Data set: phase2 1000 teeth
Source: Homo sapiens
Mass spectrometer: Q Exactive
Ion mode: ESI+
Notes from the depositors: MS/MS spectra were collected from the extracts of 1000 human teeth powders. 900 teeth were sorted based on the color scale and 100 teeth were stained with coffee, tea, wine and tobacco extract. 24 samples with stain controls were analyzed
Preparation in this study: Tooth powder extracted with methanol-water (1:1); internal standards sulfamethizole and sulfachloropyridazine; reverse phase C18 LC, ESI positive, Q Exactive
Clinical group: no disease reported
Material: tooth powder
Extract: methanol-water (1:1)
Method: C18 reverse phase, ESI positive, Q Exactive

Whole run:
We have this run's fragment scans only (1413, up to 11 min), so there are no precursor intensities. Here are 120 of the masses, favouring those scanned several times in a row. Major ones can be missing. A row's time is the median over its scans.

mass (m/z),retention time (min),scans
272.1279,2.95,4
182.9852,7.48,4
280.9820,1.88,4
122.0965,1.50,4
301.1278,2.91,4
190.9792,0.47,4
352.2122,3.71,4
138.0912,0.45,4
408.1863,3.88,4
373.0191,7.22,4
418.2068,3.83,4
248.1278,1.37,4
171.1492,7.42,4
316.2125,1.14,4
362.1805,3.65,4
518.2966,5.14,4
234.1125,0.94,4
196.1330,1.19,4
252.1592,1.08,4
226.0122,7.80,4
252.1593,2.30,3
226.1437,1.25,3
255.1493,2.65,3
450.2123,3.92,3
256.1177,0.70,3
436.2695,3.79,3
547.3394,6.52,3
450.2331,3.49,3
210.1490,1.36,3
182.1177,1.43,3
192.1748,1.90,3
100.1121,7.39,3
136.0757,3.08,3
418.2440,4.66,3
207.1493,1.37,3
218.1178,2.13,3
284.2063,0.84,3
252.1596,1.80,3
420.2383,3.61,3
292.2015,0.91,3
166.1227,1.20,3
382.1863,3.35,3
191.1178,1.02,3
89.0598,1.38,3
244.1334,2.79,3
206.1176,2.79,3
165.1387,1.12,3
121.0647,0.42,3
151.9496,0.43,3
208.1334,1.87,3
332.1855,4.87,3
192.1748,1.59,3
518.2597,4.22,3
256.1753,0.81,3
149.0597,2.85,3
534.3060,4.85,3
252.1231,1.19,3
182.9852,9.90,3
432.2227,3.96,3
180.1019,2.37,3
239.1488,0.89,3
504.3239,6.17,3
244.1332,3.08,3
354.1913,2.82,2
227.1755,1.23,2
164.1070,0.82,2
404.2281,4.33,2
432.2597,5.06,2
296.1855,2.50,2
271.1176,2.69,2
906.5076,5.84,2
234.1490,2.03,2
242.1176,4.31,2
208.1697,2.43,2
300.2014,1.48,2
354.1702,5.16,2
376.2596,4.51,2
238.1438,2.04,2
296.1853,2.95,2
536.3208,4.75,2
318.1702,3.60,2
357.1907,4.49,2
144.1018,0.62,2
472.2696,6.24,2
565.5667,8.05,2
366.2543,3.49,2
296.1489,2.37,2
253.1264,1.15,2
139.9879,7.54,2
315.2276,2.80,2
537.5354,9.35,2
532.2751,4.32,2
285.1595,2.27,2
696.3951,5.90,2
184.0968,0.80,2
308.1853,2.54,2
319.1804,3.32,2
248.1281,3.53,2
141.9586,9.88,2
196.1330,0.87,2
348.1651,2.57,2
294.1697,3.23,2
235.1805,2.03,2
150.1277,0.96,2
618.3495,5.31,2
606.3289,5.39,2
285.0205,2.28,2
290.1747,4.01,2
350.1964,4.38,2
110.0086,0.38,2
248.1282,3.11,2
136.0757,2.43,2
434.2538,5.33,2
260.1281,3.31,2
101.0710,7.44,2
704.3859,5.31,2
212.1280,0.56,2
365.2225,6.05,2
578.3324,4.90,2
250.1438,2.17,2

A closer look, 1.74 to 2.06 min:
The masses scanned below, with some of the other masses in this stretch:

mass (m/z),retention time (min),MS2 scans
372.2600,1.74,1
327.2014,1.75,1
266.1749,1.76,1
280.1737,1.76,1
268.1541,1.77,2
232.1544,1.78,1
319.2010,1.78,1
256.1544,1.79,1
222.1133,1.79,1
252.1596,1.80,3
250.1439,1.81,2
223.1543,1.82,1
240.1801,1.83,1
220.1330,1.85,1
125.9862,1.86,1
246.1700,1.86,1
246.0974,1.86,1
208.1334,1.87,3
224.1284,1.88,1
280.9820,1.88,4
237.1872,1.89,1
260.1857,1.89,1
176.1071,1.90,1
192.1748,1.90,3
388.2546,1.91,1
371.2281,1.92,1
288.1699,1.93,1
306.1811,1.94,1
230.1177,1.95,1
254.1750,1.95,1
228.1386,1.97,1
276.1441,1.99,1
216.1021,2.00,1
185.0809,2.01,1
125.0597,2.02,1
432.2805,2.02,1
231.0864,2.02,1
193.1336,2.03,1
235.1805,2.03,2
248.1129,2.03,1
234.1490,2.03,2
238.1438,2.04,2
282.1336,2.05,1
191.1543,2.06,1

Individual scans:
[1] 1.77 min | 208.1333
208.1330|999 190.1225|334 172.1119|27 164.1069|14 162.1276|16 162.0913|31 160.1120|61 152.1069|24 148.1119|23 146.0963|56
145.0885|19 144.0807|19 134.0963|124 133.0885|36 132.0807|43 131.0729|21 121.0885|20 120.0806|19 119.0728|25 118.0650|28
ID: Composition C12H18NO2+; not identified further.
Peak formulas, by exact mass:
- m/z 118.0650 C8H8N+ (loss of C4H10O2)
- m/z 120.0806 C8H10N+ (loss of C4H8O2)
- m/z 132.0807 C9H10N+ (loss of C3H8O2)
- m/z 134.0963 C9H12N+ (loss of C3H6O2)
- m/z 144.0807 C10H10N+
- m/z 146.0963 C10H12N+ (loss of C2H6O2)
- m/z 148.1119 C10H14N+ (loss of C2H4O2)
- m/z 152.1069 C9H14NO+ (loss of C3H4O)
- m/z 160.1120 C11H14N+ (loss of CH4O2)
- m/z 162.0913 C10H12NO+ (loss of C2H6O)
- m/z 162.1276 C11H16N+ (loss of CH2O2)
- m/z 164.1069 C10H14NO+ (loss of C2H4O)
- m/z 172.1119 C12H14N+ (loss of 2 H2O)
- m/z 190.1225 C12H16NO+ (loss of H2O)
- m/z 208.1330 C12H18NO2+ (precursor)

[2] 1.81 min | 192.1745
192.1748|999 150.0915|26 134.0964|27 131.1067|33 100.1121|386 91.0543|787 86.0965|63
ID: Composition C13H22N+; not identified further.
Peak formulas, by exact mass:
- m/z 86.0965 C5H12N+ (loss of C8H10)
- m/z 91.0543 C7H7+ (loss of C6H15N)
- m/z 100.1121 C6H14N+ (loss of C7H8)
- m/z 192.1748 C13H22N+ (precursor)

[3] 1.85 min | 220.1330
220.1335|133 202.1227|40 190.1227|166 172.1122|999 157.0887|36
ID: Likely formula C13H17NO2 ([M+H]+, ion C13H18NO2+).
Peak formulas, by exact mass:
- m/z 172.1122 C12H14N+ (loss of CH4O2)
- m/z 190.1227 C12H16NO+ (loss of CH2O)
- m/z 220.1335 C13H18NO2+ (precursor)
Candidates for C13H17NO2 [M+H]+, with the chance of each:
- [3-(1-methyl-2,3-dihydroindol-5-yl)oxetan-3-yl]methanol, CN1CCc2cc(C3(CO)COC3)ccc21: 36%
- none of these: 64%

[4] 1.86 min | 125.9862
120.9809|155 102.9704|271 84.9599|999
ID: Likely calcium adduct ion: CaC3H4NO2+.

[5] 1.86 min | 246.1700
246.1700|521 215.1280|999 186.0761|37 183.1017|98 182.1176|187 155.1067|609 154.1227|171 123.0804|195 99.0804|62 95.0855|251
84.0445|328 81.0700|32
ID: Composition C12H24NO4+; not identified further.
Peak formulas, by exact mass:
- m/z 84.0445 C4H6NO+ (loss of C8H18O3)
- m/z 95.0855 C7H11+ (loss of C5H13NO4)
- m/z 99.0804 C6H11O+ (loss of C6H13NO3)
- m/z 123.0804 C8H11O+
- m/z 154.1227 C9H16NO+ (loss of C3H8O3)
- m/z 155.1067 C9H15O2+ (loss of C3H9NO2)
- m/z 182.1176 C10H16NO2+
- m/z 183.1017 C10H15O3+
- m/z 215.1280 C11H19O4+ (loss of CH5N)
- m/z 246.1700 C12H24NO4+ (precursor)

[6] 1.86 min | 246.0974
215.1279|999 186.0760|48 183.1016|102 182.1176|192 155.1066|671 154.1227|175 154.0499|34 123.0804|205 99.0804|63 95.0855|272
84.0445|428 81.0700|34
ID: Mass differences fit C6H10O5 to 84.0445. By mass alone: 99.0804 C6H11O+, 84.0445 C4H6NO+. Often a marker: 84.0445 (glutamate or glutamine fragment); isomers are possible.

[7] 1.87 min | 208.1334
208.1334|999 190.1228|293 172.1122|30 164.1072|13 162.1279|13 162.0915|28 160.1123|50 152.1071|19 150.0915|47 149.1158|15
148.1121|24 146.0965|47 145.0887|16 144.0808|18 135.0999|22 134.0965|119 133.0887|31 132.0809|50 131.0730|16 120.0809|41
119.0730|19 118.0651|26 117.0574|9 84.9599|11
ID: Composition C12H18NO2+; not identified further.
Peak formulas, by exact mass:
- m/z 118.0651 C8H8N+ (loss of C4H10O2)
- m/z 120.0809 C8H10N+ (loss of C4H8O2)
- m/z 132.0809 C9H10N+ (loss of C3H8O2)
- m/z 134.0965 C9H12N+ (loss of C3H6O2)
- m/z 144.0808 C10H10N+
- m/z 146.0965 C10H12N+ (loss of C2H6O2)
- m/z 148.1121 C10H14N+ (loss of C2H4O2)
- m/z 150.0915 C9H12NO+ (loss of C3H6O)
- m/z 152.1071 C9H14NO+ (loss of C3H4O)
- m/z 160.1123 C11H14N+ (loss of CH4O2)
- m/z 162.0915 C10H12NO+ (loss of C2H6O)
- m/z 162.1279 C11H16N+ (loss of CH2O2)
- m/z 164.1072 C10H14NO+ (loss of C2H4O)
- m/z 172.1122 C12H14N+ (loss of 2 H2O)
- m/z 190.1228 C12H16NO+ (loss of H2O)
- m/z 208.1334 C12H18NO2+ (precursor)

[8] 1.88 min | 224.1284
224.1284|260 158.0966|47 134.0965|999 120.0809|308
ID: Composition C12H18NO3+; not identified further.
Peak formulas, by exact mass:
- m/z 120.0809 C8H10N+ (loss of C4H8O3)
- m/z 134.0965 C9H12N+ (loss of C3H6O3)
- m/z 158.0966 C11H12N+
- m/z 224.1284 C12H18NO3+ (precursor)

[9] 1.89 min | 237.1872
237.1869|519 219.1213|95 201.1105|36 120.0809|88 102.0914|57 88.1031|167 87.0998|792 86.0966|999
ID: No annotation.

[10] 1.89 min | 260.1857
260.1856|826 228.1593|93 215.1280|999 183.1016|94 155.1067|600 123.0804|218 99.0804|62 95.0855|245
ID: Composition C13H26NO4+; not identified further. Class: Fatty Acyls.
Peak formulas, by exact mass:
- m/z 95.0855 C7H11+ (loss of C6H15NO4)
- m/z 99.0804 C6H11O+ (loss of C7H15NO3)
- m/z 123.0804 C8H11O+
- m/z 155.1067 C9H15O2+ (loss of C4H11NO2)
- m/z 183.1016 C10H15O3+
- m/z 215.1280 C11H19O4+ (loss of C2H7N)
- m/z 228.1593 C12H22NO3+ (loss of CH4O)
- m/z 260.1856 C13H26NO4+ (precursor)

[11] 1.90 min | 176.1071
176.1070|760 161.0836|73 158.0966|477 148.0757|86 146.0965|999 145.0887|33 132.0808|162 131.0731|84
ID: Likely formula C11H13NO ([M+H]+, ion C11H14NO+).
Peak formulas, by exact mass:
- m/z 132.0808 C9H10N+ (loss of C2H4O)
- m/z 146.0965 C10H12N+ (loss of CH2O)
- m/z 148.0757 C9H10NO+ (loss of C2H4)
- m/z 158.0966 C11H12N+ (loss of H2O)
- m/z 176.1070 C11H14NO+ (precursor)

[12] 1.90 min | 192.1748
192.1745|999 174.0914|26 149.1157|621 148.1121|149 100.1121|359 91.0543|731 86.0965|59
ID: Tentatively Benzyl-triethylammonium, CC[N+](CC)(CC)Cc1ccccc1 or a related isomer (C13H22N, [M]+).
Peak formulas, by exact mass:
- m/z 86.0965 C5H12N+ (loss of C8H10)
- m/z 91.0543 C7H7+ (loss of C6H15N)
- m/z 100.1121 C6H14N+ (loss of C7H8)
- m/z 148.1121 C10H14N+ (loss of C3H8)
- m/z 192.1745 C13H22N+ (precursor)
Candidates for C13H22N [M]+, with the chance of each:
- Benzyl-triethylammonium, CC[N+](CC)(CC)Cc1ccccc1: 44%
- none of these: 56%

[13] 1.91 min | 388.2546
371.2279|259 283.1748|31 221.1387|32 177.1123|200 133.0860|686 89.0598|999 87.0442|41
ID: Best structure, with high confidence: Octaethylene glycol, OCCOCCOCCOCCOCCOCCOCCOCCO (C16H34O9, [M+NH4]+).
Peak formulas, by exact mass:
- m/z 87.0442 C4H7O2+
- m/z 89.0598 C4H9O2+ (*CCOCCO)
- m/z 133.0860 C6H13O3+ (*CCOCCOCCO)
- m/z 177.1123 C8H17O4+ (*CCOCCOCCOCCO)
- m/z 371.2279 C16H35O9+ (loss of NH3)
Candidates for C16H34O9 [M+NH4]+, with the chance of each:
- Octaethylene glycol, OCCOCCOCCOCCOCCOCCOCCOCCO: 91%
- none of these: 9%

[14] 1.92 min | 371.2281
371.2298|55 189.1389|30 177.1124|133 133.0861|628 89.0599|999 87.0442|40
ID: Appears at about the same time as scan 13, and together they fit one molecule, C16H34O9, as [M+NH4]+ there and [M+H]+ here. Best structure, with high confidence: Octaethylene glycol, OCCOCCOCCOCCOCCOCCOCCOCCO (C16H34O9, [M+H]+).
Peak formulas, by exact mass:
- m/z 89.0599 C4H9O2+ (*CCOCCO)
- m/z 133.0861 C6H13O3+ (*CCOCCOCCO)
- m/z 177.1124 C8H17O4+ (*CCOCCOCCOCCO)
- m/z 371.2298 C16H35O9+ (precursor)
Candidates for C16H34O9 [M+H]+, with the chance of each:
- Octaethylene glycol, OCCOCCOCCOCCOCCOCCOCCOCCO: 92%
- none of these: 8%

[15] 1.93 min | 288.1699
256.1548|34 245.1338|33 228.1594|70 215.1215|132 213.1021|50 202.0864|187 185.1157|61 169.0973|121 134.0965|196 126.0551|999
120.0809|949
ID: By mass alone: 169.0973 C8H13N2O2+, 134.0965 C9H12N+, 126.0551 C6H8NO2+, 120.0809 C8H10N+. Often a marker: 120.0809 (phenylalanine immonium); isomers are possible. Formula candidates: C16H22N3O2+ 0.26.

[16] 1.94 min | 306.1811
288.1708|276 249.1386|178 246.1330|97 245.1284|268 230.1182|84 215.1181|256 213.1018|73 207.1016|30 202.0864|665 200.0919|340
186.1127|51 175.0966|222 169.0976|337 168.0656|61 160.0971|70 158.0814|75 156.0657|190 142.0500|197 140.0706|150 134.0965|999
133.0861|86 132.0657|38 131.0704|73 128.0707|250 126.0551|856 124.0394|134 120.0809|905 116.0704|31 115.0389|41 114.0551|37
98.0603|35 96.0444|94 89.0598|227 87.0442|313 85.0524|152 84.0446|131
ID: Ion formula probably C16H24N3O3+.
Peak formulas, by exact mass:
- m/z 84.0446 C4H6NO+
- m/z 87.0442 C4H7O2+
- m/z 96.0444 C5H6NO+
- m/z 115.0389 C5H7O3+ (loss of C11H17N3)
- m/z 120.0809 C8H10N+ (loss of C8H14N2O3)
- m/z 124.0394 C6H6NO2+ (loss of C10H18N2O)
- m/z 126.0551 C6H8NO2+ (loss of C10H16N2O)
- m/z 128.0707 C6H10NO2+ (loss of C10H14N2O)
- m/z 131.0704 C6H11O3+ (loss of C10H13N3)
- m/z 134.0965 C9H12N+ (loss of C7H12N2O3)
- m/z 140.0706 C7H10NO2+ (loss of C9H14N2O)
- m/z 142.0500 C6H8NO3+ (loss of C10H16N2)
- m/z 156.0657 C7H10NO3+ (loss of C9H14N2)
- m/z 158.0814 C7H12NO3+ (loss of C9H12N2)
- m/z 160.0971 C7H14NO3+ (loss of C9H10N2)
- m/z 168.0656 C8H10NO3+ (loss of C8H14N2)
- m/z 169.0976 C8H13N2O2+ (loss of C8H11NO)
- m/z 186.1127 C9H16NO3+ (loss of C7H8N2)
- m/z 202.0864 C12H12NO2+ (loss of C4H12N2O)
- m/z 213.1018 C13H13N2O+
- m/z 215.1181 C13H15N2O+ (loss of C3H9NO2)
- m/z 230.1182 C14H16NO2+ (loss of C2H8N2O)
- m/z 245.1284 C14H17N2O2+ (loss of C2H7NO)
- m/z 288.1708 C16H22N3O2+ (loss of H2O)

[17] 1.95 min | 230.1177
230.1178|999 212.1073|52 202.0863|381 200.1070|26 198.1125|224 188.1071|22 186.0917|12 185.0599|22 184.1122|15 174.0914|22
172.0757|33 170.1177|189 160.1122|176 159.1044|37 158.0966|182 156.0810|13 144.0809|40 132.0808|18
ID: Composition C14H16NO2+; not identified further.
Peak formulas, by exact mass:
- m/z 132.0808 C9H10N+ (loss of C5H6O2)
- m/z 144.0809 C10H10N+ (loss of C4H6O2)
- m/z 158.0966 C11H12N+ (loss of C3H4O2)
- m/z 160.1122 C11H14N+ (loss of C3H2O2)
- m/z 172.0757 C11H10NO+ (loss of C3H6O)
- m/z 174.0914 C11H12NO+ (loss of C3H4O)
- m/z 185.0599 C12H9O2+ (loss of C2H7N)
- m/z 188.1071 C12H14NO+ (loss of C2H2O)
- m/z 200.1070 C13H14NO+ (loss of CH2O)
- m/z 202.0863 C12H12NO2+ (loss of C2H4)
- m/z 212.1073 C14H14NO+ (loss of H2O)
- m/z 230.1178 C14H16NO2+ (precursor)

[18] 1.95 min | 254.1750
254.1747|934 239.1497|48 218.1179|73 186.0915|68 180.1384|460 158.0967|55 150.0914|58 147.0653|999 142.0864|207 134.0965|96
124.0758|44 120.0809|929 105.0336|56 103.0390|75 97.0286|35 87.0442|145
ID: Ion formula probably C14H24NO3+.
Peak formulas, by exact mass:
- m/z 87.0442 C4H7O2+ (loss of C10H17NO)
- m/z 103.0390 C4H7O3+ (loss of C10H17N)
- m/z 105.0336 C7H5O+
- m/z 120.0809 C8H10N+ (loss of C6H14O3)
- m/z 124.0758 C7H10NO+ (loss of C7H14O2)
- m/z 134.0965 C9H12N+ (loss of C5H12O3)
- m/z 142.0864 C7H12NO2+ (loss of C7H12O)
- m/z 150.0914 C9H12NO+ (loss of C5H12O2)
- m/z 158.0967 C11H12N+
- m/z 180.1384 C11H18NO+ (loss of C3H6O2)
- m/z 254.1747 C14H24NO3+ (precursor)

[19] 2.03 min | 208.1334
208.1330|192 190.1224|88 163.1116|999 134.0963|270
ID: Composition C12H18NO2+; not identified further.
Peak formulas, by exact mass:
- m/z 134.0963 C9H12N+ (loss of C3H6O2)
- m/z 163.1116 C11H15O+ (loss of CH3NO)
- m/z 190.1224 C12H16NO+ (loss of H2O)
- m/z 208.1330 C12H18NO2+ (precursor)

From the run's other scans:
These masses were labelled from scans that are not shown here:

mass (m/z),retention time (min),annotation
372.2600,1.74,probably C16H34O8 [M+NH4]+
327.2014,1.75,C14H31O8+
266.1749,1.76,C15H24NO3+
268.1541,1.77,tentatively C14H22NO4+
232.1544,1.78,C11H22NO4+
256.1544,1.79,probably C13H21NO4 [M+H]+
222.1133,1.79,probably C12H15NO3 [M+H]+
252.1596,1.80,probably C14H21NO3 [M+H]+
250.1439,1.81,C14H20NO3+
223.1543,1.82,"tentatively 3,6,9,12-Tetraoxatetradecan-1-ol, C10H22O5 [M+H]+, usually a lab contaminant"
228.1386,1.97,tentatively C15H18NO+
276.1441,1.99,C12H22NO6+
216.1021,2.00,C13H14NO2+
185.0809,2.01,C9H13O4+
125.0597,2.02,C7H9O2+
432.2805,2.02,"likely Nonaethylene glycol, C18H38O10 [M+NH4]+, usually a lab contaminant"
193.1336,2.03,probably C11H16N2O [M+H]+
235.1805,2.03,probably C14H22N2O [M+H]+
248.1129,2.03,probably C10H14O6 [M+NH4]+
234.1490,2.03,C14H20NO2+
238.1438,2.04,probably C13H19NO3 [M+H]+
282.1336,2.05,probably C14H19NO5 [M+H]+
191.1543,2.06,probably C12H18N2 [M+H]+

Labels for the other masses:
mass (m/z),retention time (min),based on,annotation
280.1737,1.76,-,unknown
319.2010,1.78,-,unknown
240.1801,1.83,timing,"probably [M+NH4]+ of the molecule that gives 223.1543 (tentatively 3,6,9,12-Tetraoxatetradecan-1-ol), usually a lab contaminant"
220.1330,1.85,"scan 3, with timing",probably [M+H-2H2O]+ of the molecule that gives 256.1544 (C13H21NO4)
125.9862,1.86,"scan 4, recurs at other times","probably a calcium adduct ion (perhaps background, or a peak's tail)"
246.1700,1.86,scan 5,C12H24NO4+
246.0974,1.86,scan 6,unknown
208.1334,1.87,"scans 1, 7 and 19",C12H18NO2+
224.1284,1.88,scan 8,C12H18NO3+
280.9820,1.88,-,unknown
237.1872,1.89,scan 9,unknown
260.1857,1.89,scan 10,C13H26NO4+
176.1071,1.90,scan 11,probably C11H13NO [M+H]+
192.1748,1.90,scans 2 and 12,"tentatively Benzyl-triethylammonium or an isomer, C13H22N [M]+, usually a lab contaminant"
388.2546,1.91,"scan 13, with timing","probably [M+NH4]+ of the molecule that gives 371.2281 (Octaethylene glycol), usually a lab contaminant"
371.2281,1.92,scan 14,"Octaethylene glycol, C16H34O9 [M+H]+, usually a lab contaminant"
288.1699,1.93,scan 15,unknown
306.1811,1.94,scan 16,tentatively C16H24N3O3+
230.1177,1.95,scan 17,C14H16NO2+
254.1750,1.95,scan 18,tentatively C14H24NO3+
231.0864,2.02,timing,probably [M+H]+ of the molecule that gives 248.1129 (C10H14O6)

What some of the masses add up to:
- At 1.79 min, 2 masses probably come from one molecule, C13H21NO4: 256.1544 [M+H]+ and 220.1330 [M+H-2H2O]+.
- At 1.82 min, 2 masses probably come from one molecule, tentatively 3,6,9,12-Tetraoxatetradecan-1-ol (C10H22O5), usually a lab contaminant: 223.1543 [M+H]+ and 240.1801 [M+NH4]+.
- At 1.92 min, 2 masses probably come from one molecule, Octaethylene glycol (C16H34O9), usually a lab contaminant: 371.2281 [M+H]+ and 388.2546 [M+NH4]+.
- At 2.03 min, 2 masses probably come from one molecule, C10H14O6: 248.1129 [M+NH4]+ and 231.0864 [M+H]+.